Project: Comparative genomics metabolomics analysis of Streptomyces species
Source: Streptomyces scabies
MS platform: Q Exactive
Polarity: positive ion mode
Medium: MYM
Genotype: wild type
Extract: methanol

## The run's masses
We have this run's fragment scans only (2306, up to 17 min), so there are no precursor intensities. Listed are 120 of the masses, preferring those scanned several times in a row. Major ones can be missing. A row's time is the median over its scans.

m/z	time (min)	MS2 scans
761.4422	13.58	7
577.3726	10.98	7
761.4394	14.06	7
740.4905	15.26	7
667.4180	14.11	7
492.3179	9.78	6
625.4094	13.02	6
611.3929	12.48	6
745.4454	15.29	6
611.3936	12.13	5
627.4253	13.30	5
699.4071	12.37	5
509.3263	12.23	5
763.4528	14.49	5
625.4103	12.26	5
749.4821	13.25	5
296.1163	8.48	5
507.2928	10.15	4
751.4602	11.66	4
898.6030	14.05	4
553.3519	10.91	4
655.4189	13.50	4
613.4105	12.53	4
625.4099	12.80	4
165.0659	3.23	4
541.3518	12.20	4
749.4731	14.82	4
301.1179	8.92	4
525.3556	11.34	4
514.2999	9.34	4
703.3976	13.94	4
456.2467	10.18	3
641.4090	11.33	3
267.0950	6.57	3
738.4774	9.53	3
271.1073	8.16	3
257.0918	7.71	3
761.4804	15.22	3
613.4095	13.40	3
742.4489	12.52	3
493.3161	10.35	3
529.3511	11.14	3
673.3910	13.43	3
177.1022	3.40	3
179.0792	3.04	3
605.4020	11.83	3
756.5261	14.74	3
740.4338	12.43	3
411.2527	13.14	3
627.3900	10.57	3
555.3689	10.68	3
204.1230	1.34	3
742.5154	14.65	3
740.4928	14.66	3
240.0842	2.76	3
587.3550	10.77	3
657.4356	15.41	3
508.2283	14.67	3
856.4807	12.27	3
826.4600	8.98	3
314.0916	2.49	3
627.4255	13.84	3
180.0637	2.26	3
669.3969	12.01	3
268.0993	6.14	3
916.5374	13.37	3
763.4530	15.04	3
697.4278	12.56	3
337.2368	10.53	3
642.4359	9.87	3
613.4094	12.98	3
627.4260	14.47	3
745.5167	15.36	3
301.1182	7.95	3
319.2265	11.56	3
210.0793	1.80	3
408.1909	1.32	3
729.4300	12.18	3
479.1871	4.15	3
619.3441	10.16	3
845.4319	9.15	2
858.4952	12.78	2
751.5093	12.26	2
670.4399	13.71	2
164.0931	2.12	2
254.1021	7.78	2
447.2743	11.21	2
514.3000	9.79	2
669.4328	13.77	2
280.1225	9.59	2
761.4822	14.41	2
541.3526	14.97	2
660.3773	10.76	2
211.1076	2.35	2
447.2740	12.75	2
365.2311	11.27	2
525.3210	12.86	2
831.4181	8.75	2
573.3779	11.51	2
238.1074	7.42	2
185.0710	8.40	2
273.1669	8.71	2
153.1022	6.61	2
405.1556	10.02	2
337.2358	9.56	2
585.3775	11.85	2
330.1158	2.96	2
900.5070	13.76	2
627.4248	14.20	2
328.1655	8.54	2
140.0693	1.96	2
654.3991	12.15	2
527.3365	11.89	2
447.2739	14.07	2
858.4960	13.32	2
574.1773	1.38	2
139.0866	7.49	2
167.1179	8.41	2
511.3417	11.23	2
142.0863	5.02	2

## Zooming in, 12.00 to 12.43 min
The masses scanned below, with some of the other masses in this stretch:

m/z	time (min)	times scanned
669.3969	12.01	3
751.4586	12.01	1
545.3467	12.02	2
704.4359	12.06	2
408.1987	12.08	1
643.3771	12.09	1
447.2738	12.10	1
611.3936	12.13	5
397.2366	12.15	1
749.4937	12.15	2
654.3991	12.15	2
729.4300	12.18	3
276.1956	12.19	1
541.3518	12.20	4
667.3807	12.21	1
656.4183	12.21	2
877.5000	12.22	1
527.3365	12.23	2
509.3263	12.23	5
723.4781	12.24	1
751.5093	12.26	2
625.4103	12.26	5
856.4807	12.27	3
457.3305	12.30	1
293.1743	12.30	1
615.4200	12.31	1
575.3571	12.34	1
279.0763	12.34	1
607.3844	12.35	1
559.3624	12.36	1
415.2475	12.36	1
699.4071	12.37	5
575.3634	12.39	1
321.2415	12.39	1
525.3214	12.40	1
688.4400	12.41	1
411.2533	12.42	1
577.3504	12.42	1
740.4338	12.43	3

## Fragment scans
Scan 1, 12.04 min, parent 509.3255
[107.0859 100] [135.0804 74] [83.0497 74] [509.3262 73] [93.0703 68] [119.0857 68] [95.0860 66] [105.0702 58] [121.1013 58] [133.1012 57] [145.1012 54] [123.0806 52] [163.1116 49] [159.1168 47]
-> Level 3: related to the [M+H]+ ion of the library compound, C#CCOC(=O)C1(C)CCC2(C)CCC3(C)C(=C2C1)CC(=O)C1C2(C)CCC(OC(C)=O)C(C)(C)C2CCC13C, with -C3H6 (-42.0470 Da). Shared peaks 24, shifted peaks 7. Ion C32H45O5+, neutral C32H44O5. Treat the relationship as a lead only.
Peak assignments:
- 509.3262: precursor
- 159.1168: C12H15+
- 145.1012: C11H13+
- 135.0804: C9H11O+
- 133.1012: C10H13+
- 123.0806: C8H11O+
- 121.1013: C9H13+
- 119.0857: C9H11+
- 107.0859: C8H11+
- 105.0702: C8H9+
- 95.0860: C7H11+
- 93.0703: C7H9+
- 83.0497: C5H7O+

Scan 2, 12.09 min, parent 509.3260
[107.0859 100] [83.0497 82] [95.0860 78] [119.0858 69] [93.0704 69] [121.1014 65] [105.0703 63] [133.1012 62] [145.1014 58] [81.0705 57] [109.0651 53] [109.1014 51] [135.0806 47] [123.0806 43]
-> Ion formula probably C32H45O5+.
Peak assignments:
- 145.1014: C11H13+
- 135.0806: C9H11O+
- 133.1012: C10H13+
- 123.0806: C8H11O+
- 121.1014: C9H13+
- 119.0858: C9H11+
- 109.1014: C8H13+
- 109.0651: C7H9O+
- 107.0859: C8H11+
- 105.0703: C8H9+
- 95.0860: C7H11+
- 93.0704: C7H9+
- 83.0497: C5H7O+
- 81.0705: C6H9+

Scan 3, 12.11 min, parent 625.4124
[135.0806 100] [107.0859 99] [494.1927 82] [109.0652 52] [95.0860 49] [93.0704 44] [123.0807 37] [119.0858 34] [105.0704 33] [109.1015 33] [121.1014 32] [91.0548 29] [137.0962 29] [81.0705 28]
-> Fragments with one fitting formula: 137.0962 C9H13O+, 135.0806 C9H11O+, 123.0807 C8H11O+, 121.1014 C9H13+, 119.0858 C9H11+, 109.1015 C8H13+, 109.0652 C7H9O+, 107.0859 C8H11+, 105.0704 C8H9+, 95.0860 C7H11+, 93.0704 C7H9+, 91.0548 C7H7+. Often a marker: 91.0548 (benzyl or tropylium); isomers are possible.

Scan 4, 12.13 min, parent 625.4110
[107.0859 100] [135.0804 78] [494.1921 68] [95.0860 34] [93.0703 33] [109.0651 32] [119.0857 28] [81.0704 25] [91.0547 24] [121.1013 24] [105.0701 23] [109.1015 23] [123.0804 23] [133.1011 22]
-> Fragments with one fitting formula: 135.0804 C9H11O+, 133.1011 C10H13+, 123.0804 C8H11O+, 121.1013 C9H13+, 119.0857 C9H11+, 109.1015 C8H13+, 109.0651 C7H9O+, 107.0859 C8H11+, 105.0701 C8H9+, 95.0860 C7H11+, 93.0703 C7H9+, 91.0547 C7H7+, 81.0704 C6H9+. Often a marker: 91.0547 (benzyl or tropylium); isomers are possible.

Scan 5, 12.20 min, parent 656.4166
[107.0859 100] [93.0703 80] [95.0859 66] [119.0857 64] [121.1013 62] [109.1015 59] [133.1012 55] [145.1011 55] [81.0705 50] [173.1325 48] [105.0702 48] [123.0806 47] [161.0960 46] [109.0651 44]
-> Fragments with one fitting formula: 173.1325 C13H17+, 161.0960 C11H13O+, 145.1011 C11H13+, 133.1012 C10H13+, 123.0806 C8H11O+, 121.1013 C9H13+, 119.0857 C9H11+, 109.1015 C8H13+, 109.0651 C7H9O+, 107.0859 C8H11+, 105.0702 C8H9+, 95.0859 C7H11+, 93.0703 C7H9+, 81.0705 C6H9+. Ranked ion formulas (unconfirmed): C38H58NO8+ 0.30.

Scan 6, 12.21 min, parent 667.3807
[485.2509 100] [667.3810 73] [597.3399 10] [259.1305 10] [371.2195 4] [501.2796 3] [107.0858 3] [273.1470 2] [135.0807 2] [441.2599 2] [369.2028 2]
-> Ion C37H56NaO9+, likely [M+Na]+ of C37H56O9; structure open.
Peak assignments:
- 667.3810: precursor
- 597.3399: C33H50NaO8+ (C4H6O lost)
- 485.2509: C26H38NaO7+
- 371.2195: C21H32NaO4+
- 259.1305: C14H20NaO3+

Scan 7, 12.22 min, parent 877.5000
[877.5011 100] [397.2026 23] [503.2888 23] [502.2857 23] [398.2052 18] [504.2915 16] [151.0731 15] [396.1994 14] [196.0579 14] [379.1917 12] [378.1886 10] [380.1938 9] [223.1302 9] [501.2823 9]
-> No annotation.

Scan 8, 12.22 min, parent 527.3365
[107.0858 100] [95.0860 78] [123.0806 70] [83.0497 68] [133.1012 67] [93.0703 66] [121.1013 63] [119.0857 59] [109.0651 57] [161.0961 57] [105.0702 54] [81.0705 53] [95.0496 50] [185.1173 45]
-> Ion formula probably C32H47O6+.
Peak assignments:
- 185.1173: C10H17O3+
- 161.0961: C11H13O+
- 133.1012: C10H13+
- 123.0806: C8H11O+
- 121.1013: C9H13+
- 119.0857: C9H11+
- 109.0651: C7H9O+
- 107.0858: C8H11+
- 105.0702: C8H9+
- 95.0860: C7H11+
- 95.0496: C6H7O+
- 93.0703: C7H9+
- 83.0497: C5H7O+
- 81.0705: C6H9+

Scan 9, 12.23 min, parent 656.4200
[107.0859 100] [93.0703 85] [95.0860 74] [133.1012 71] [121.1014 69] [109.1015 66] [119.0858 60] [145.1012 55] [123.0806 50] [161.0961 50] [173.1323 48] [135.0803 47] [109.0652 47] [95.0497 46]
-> Fragments with one fitting formula: 173.1323 C13H17+, 145.1012 C11H13+, 135.0803 C9H11O+, 133.1012 C10H13+, 123.0806 C8H11O+, 121.1014 C9H13+, 119.0858 C9H11+, 109.1015 C8H13+, 109.0652 C7H9O+, 107.0859 C8H11+, 95.0860 C7H11+, 95.0497 C6H7O+, 93.0703 C7H9+. Ranked ion formulas (unconfirmed): C31H62NO13+ 0.32.

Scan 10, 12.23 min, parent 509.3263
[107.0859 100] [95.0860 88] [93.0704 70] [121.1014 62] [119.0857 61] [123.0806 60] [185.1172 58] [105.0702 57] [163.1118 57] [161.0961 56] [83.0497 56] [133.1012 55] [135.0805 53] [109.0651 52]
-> Ion formula probably C32H45O5+.
Peak assignments:
- 185.1172: C10H17O3+
- 163.1118: C11H15O+
- 161.0961: C11H13O+
- 135.0805: C9H11O+
- 133.1012: C10H13+
- 123.0806: C8H11O+
- 121.1014: C9H13+
- 119.0857: C9H11+
- 109.0651: C7H9O+
- 107.0859: C8H11+
- 105.0702: C8H9+
- 95.0860: C7H11+
- 93.0704: C7H9+
- 83.0497: C5H7O+

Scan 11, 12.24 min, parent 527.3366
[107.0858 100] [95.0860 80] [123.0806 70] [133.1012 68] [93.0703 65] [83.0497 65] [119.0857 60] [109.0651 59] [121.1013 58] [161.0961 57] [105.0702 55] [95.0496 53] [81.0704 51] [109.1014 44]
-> Ion formula probably C32H47O6+.
Peak assignments:
- 161.0961: C11H13O+
- 133.1012: C10H13+
- 123.0806: C8H11O+
- 121.1013: C9H13+
- 119.0857: C9H11+
- 109.1014: C8H13+
- 109.0651: C7H9O+
- 107.0858: C8H11+
- 105.0702: C8H9+
- 95.0860: C7H11+
- 95.0496: C6H7O+
- 93.0703: C7H9+
- 83.0497: C5H7O+
- 81.0704: C6H9+

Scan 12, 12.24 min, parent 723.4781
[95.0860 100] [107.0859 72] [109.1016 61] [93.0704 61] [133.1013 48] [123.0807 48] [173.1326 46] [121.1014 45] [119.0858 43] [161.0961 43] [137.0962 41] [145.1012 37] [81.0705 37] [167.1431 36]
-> Fragments with one fitting formula: 173.1326 C13H17+, 167.1431 C11H19O+, 161.0961 C11H13O+, 145.1012 C11H13+, 137.0962 C9H13O+, 133.1013 C10H13+, 123.0807 C8H11O+, 121.1014 C9H13+, 119.0858 C9H11+, 109.1016 C8H13+, 107.0859 C8H11+, 95.0860 C7H11+, 93.0704 C7H9+. Ranked ion formulas (unconfirmed): C51H63O3+ 0.19; C39H67N2O10+ 0.10.

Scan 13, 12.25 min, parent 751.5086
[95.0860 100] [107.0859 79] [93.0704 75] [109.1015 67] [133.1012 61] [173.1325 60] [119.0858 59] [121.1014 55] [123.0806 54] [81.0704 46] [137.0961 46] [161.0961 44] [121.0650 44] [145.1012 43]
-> Fragments with one fitting formula: 173.1325 C13H17+, 145.1012 C11H13+, 137.0961 C9H13O+, 133.1012 C10H13+, 123.0806 C8H11O+, 121.1014 C9H13+, 121.0650 C8H9O+, 119.0858 C9H11+, 109.1015 C8H13+, 107.0859 C8H11+, 95.0860 C7H11+, 93.0704 C7H9+, 81.0704 C6H9+. Ranked ion formulas (unconfirmed): C53H67O3+ 0.41.

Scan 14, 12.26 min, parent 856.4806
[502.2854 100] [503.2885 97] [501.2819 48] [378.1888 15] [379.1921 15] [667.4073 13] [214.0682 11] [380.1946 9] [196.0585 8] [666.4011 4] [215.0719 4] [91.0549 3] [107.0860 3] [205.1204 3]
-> Ion formula probably C45H71NNaO13+.
Chance of each structure for C45H71NO13 [M+Na]+:
- 0.07 CC=CC1OC(O)(C(C)C(O)C(C)C2OC(=O)C(OC)=CC(C)=CC(C)C(O)C(CC)C=C(C)CC(C)=CC=CC2O)CC(OC2CC(O)C(OC(N)=O)C(C)O2)C1C (in silico)
- 0.05 CC=CC1OC(O)(C(C)C(O)C(C)C2OC(=O)C(OC)=CC(C)=CC(C)C(O)C(C)C=C(C)CC(C)=CC=CC2OC)CC(OC2CC(O)C(OC(N)=O)C(C)O2)C1C (in silico)
- 0.88 something else
Peak assignments:
- 667.4073: C36H59O11+
- 503.2885: C28H41NO7+•
- 502.2854: C21H44NO12+
- 501.2819: C27H42NaO7+
- 378.1888: C18H29NNaO6+
- 214.0682: C7H13NNaO5+
- 196.0585: C7H11NNaO4+

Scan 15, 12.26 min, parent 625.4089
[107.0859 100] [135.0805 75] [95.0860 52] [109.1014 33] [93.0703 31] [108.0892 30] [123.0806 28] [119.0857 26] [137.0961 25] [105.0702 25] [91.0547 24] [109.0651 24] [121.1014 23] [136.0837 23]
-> Ranked ion formulas (unconfirmed): C38H57O7+ 0.58. If right, neutral C38H56O7, [M+H]+. Under C38H57O7+: fragments: 137.0961 C9H13O+, 135.0805 C9H11O+, 123.0806 C8H11O+, 121.1014 C9H13+, 119.0857 C9H11+, 109.1014 C8H13+, 109.0651 C7H9O+, 107.0859 C8H11+, 105.0702 C8H9+, 95.0860 C7H11+, 93.0703 C7H9+, 91.0547 C7H7+.

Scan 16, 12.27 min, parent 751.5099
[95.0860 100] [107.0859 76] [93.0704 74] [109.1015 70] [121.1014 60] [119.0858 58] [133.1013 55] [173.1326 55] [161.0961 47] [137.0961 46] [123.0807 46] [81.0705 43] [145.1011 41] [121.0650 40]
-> Fragments with one fitting formula: 173.1326 C13H17+, 145.1011 C11H13+, 137.0961 C9H13O+, 133.1013 C10H13+, 123.0807 C8H11O+, 121.1014 C9H13+, 121.0650 C8H9O+, 119.0858 C9H11+, 109.1015 C8H13+, 107.0859 C8H11+, 95.0860 C7H11+, 93.0704 C7H9+, 81.0705 C6H9+. Ranked ion formulas (unconfirmed): C41H71N2O10+ 0.39.

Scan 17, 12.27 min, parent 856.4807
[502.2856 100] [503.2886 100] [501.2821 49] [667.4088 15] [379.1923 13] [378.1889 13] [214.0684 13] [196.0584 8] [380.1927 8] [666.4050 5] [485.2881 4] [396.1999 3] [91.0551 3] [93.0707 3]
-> Ion formula probably C45H71NNaO13+.
Chance of each structure for C45H71NO13 [M+Na]+:
- 0.07 CC=CC1OC(O)(C(C)C(O)C(C)C2OC(=O)C(OC)=CC(C)=CC(C)C(O)C(CC)C=C(C)CC(C)=CC=CC2O)CC(OC2CC(O)C(OC(N)=O)C(C)O2)C1C (in silico)
- 0.05 CC=CC1OC(O)(C(C)C(O)C(C)C2OC(=O)C(OC)=CC(C)=CC(C)C(O)C(C)C=C(C)CC(C)=CC=CC2OC)CC(OC2CC(O)C(OC(N)=O)C(C)O2)C1C (in silico)
- 0.88 something else
Peak assignments:
- 667.4088: C39H57NO8+•
- 503.2886: C28H41NO7+•
- 502.2856: C21H44NO12+
- 501.2821: C27H42NaO7+
- 485.2881: C27H42NaO6+
- 380.1927: C16H30NO9+
- 378.1889: C18H29NNaO6+
- 214.0684: C7H13NNaO5+
- 196.0584: C7H11NNaO4+

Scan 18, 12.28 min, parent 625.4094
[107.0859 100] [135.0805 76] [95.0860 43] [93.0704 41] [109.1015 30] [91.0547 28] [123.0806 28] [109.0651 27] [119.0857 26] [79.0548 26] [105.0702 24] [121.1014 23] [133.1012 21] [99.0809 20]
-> Ranked ion formulas (unconfirmed): C38H57O7+ 0.79. If right, neutral C38H56O7, [M+H]+. Under C38H57O7+: assigned ions: 135.0805 C9H11O+, 133.1012 C10H13+, 123.0806 C8H11O+, 121.1014 C9H13+, 119.0857 C9H11+, 109.1015 C8H13+, 109.0651 C7H9O+, 107.0859 C8H11+, 105.0702 C8H9+, 99.0809 C6H11O+, 95.0860 C7H11+, 93.0704 C7H9+, 91.0547 C7H7+, 79.0548 C6H7+.

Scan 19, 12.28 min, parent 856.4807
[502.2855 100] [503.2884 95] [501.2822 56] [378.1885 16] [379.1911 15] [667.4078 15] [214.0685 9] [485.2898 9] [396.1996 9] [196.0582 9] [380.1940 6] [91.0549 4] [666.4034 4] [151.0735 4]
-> Ion formula probably C45H71NNaO13+.
Chance of each structure for C45H71NO13 [M+Na]+:
- 0.07 CC=CC1OC(O)(C(C)C(O)C(C)C2OC(=O)C(OC)=CC(C)=CC(C)C(O)C(CC)C=C(C)CC(C)=CC=CC2O)CC(OC2CC(O)C(OC(N)=O)C(C)O2)C1C (in silico)
- 0.05 CC=CC1OC(O)(C(C)C(O)C(C)C2OC(=O)C(OC)=CC(C)=CC(C)C(O)C(C)C=C(C)CC(C)=CC=CC2OC)CC(OC2CC(O)C(OC(N)=O)C(C)O2)C1C (in silico)
- 0.88 something else
Peak assignments:
- 667.4078: C36H59O11+
- 503.2884: C28H41NO7+•
- 502.2855: C21H44NO12+
- 501.2822: C27H42NaO7+
- 485.2898: C29H41O6+
- 396.1996: C18H31NNaO7+
- 379.1911: C24H27O4+
- 378.1885: C18H29NNaO6+
- 214.0685: C7H13NNaO5+
- 196.0582: C7H11NNaO4+

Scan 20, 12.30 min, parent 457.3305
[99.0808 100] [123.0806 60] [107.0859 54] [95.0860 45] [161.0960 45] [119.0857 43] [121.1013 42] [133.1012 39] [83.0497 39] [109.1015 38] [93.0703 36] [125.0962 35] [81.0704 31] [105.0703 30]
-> Ion C29H45O4+, likely [M+H]+ of C29H44O4; structure open.
Peak assignments:
- 161.0960: C11H13O+
- 133.1012: C10H13+
- 125.0962: C8H13O+
- 123.0806: C8H11O+
- 121.1013: C9H13+
- 119.0857: C9H11+
- 109.1015: C8H13+
- 107.0859: C8H11+
- 105.0703: C8H9+
- 99.0808: C6H11O+
- 95.0860: C7H11+
- 93.0703: C7H9+
- 83.0497: C5H7O+
- 81.0704: C6H9+

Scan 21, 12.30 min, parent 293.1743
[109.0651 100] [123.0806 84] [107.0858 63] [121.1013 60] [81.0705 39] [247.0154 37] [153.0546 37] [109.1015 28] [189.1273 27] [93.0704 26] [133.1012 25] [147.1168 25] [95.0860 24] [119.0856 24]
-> The ion is C17H25O4+.
Peak assignments:
- 189.1273: C13H17O+
- 153.0546: C8H9O3+
- 147.1168: C11H15+
- 133.1012: C10H13+
- 123.0806: C8H11O+
- 121.1013: C9H13+
- 119.0856: C9H11+
- 109.1015: C8H13+
- 109.0651: C7H9O+
- 107.0858: C8H11+
- 95.0860: C7H11+
- 93.0704: C7H9+
- 81.0705: C6H9+

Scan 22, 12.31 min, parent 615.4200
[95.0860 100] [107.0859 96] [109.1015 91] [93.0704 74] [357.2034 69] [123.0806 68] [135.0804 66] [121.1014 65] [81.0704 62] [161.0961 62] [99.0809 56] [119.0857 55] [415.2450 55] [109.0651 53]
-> Fragments with one fitting formula: 135.0804 C9H11O+, 123.0806 C8H11O+, 121.1014 C9H13+, 119.0857 C9H11+, 109.1015 C8H13+, 109.0651 C7H9O+, 107.0859 C8H11+, 99.0809 C6H11O+, 95.0860 C7H11+, 93.0704 C7H9+, 81.0704 C6H9+.

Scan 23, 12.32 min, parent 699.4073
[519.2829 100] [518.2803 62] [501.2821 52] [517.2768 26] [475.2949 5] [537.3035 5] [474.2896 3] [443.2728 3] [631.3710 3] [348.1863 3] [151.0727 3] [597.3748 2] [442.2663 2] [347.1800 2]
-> Ion C38H60NaO10+, likely [M+Na]+ of C38H60O10; structure open.

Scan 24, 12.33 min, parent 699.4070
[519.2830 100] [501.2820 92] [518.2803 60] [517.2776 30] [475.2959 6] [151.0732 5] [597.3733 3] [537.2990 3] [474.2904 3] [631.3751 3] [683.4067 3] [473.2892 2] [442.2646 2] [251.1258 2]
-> Ion C38H60NaO10+, likely [M+Na]+ of C38H60O10; structure open.

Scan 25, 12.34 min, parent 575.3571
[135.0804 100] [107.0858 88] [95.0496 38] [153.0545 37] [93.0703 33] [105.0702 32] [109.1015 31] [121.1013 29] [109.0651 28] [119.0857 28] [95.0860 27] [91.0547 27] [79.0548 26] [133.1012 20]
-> Ion formula probably C33H51O8+.
Peak assignments:
- 153.0545: C8H9O3+
- 135.0804: C9H11O+
- 133.1012: C10H13+
- 121.1013: C9H13+
- 119.0857: C9H11+
- 109.1015: C8H13+
- 109.0651: C7H9O+
- 107.0858: C8H11+
- 105.0702: C8H9+
- 95.0860: C7H11+
- 95.0496: C6H7O+
- 93.0703: C7H9+
- 91.0547: C7H7+
- 79.0548: C6H7+

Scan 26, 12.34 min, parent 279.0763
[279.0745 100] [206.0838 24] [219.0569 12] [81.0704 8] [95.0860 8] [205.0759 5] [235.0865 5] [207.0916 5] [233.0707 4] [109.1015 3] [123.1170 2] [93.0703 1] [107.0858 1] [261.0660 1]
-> Losses from the precursor: CO2 to 235.0865, CH2O2 to 233.0707, C2H2O3 to 205.0759. Fragments with one fitting formula: 95.0860 C7H11+, 93.0703 C7H9+, 81.0704 C6H9+.

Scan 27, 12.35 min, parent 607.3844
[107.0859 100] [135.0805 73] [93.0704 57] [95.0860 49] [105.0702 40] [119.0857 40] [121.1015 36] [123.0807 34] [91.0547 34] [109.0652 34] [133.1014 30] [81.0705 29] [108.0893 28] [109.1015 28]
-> Ion formula probably C34H55O9+.
Peak assignments:
- 135.0805: C9H11O+
- 133.1014: C10H13+
- 123.0807: C8H11O+
- 121.1015: C9H13+
- 119.0857: C9H11+
- 109.1015: C8H13+
- 109.0652: C7H9O+
- 107.0859: C8H11+
- 105.0702: C8H9+
- 95.0860: C7H11+
- 93.0704: C7H9+
- 91.0547: C7H7+
- 81.0705: C6H9+

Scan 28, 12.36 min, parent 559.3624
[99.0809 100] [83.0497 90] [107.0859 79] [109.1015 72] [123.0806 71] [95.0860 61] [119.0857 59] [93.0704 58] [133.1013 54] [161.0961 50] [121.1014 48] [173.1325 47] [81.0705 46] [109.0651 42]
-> Ion formula probably C33H51O7+.
Peak assignments:
- 173.1325: C13H17+
- 161.0961: C11H13O+
- 133.1013: C10H13+
- 123.0806: C8H11O+
- 121.1014: C9H13+
- 119.0857: C9H11+
- 109.1015: C8H13+
- 109.0651: C7H9O+
- 107.0859: C8H11+
- 99.0809: C6H11O+
- 95.0860: C7H11+
- 93.0704: C7H9+
- 83.0497: C5H7O+
- 81.0705: C6H9+

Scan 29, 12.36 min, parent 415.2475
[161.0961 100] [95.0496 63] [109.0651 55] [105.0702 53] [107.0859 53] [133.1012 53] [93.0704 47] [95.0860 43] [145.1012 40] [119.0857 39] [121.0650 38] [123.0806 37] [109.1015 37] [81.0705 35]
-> Level 3: related to the [M+H]+ ion of Atranone B, COC1=C(C(C)C)C2CC=C(C)C3OC(C)(O)C4C(=O)OC(=C(C)CCC2(C)OC1=O)C34, with -O2 (-31.9898 Da). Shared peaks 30, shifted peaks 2. Ion C25H35O5+, neutral C25H34O5. The scaffold is a hypothesis.
Peak assignments:
- 161.0961: C11H13O+
- 145.1012: C11H13+
- 133.1012: C10H13+
- 123.0806: C8H11O+
- 121.0650: C8H9O+
- 119.0857: C9H11+
- 109.1015: C8H13+
- 109.0651: C7H9O+
- 107.0859: C8H11+
- 105.0702: C8H9+
- 95.0860: C7H11+
- 95.0496: C6H7O+
- 93.0704: C7H9+
- 81.0705: C6H9+

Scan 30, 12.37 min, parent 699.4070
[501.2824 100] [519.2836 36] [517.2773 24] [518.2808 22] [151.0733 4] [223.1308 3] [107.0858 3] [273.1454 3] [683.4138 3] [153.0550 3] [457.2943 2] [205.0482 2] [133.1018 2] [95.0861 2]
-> Ion C38H60NaO10+, likely [M+Na]+ of C38H60O10; structure open.
Peak assignments:
- 517.2773: C27H42NaO8+
- 501.2824: C27H42NaO7+

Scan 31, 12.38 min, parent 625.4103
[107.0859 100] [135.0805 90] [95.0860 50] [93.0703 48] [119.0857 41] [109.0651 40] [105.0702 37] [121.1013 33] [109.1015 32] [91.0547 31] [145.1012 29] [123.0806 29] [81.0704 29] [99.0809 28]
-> Ranked ion formulas (unconfirmed): C38H57O7+ 0.75. If right, neutral C38H56O7, [M+H]+. Under C38H57O7+: assigned product ions: 145.1012 C11H13+, 135.0805 C9H11O+, 123.0806 C8H11O+, 121.1013 C9H13+, 119.0857 C9H11+, 109.1015 C8H13+, 109.0651 C7H9O+, 107.0859 C8H11+, 105.0702 C8H9+, 99.0809 C6H11O+, 95.0860 C7H11+, 93.0703 C7H9+, 91.0547 C7H7+, 81.0704 C6H9+.

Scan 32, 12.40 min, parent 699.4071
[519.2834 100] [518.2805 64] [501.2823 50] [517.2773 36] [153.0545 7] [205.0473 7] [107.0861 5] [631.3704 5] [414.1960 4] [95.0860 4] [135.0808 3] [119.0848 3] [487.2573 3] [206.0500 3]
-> Ion C38H60NaO10+, likely [M+Na]+ of C38H60O10; structure open.

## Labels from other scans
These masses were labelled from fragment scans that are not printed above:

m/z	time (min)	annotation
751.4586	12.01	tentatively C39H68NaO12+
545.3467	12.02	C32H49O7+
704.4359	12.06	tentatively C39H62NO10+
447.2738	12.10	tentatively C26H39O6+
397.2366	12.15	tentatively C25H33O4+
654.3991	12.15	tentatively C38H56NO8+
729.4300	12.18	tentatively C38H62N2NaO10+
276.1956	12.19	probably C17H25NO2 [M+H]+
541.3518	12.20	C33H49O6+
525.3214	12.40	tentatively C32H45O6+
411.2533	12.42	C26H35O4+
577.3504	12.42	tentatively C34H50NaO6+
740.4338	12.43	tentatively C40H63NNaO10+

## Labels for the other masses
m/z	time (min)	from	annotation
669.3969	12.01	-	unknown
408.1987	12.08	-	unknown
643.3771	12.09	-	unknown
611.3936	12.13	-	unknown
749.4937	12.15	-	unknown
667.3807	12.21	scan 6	probably C37H56O9 [M+Na]+
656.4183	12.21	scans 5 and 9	unknown
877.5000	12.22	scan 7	unknown
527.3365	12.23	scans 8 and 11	tentatively C32H47O6+
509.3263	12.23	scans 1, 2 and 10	probably C32H44O5 [M+H]+
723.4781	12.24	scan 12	unknown
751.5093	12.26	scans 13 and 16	unknown
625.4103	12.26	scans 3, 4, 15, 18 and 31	unknown
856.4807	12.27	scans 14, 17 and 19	tentatively C45H71NNaO13+
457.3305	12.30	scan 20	probably C29H44O4 [M+H]+
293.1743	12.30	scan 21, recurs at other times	C17H25O4+ (perhaps background, or a peak's tail)
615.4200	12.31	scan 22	unknown
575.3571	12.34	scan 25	tentatively C33H51O8+
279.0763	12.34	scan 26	unknown
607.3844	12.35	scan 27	tentatively C34H55O9+
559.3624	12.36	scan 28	tentatively C33H51O7+
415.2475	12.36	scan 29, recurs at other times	probably C25H34O5 [M+H]+ (perhaps background, or a peak's tail)
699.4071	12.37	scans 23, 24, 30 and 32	probably C38H60O10 [M+Na]+
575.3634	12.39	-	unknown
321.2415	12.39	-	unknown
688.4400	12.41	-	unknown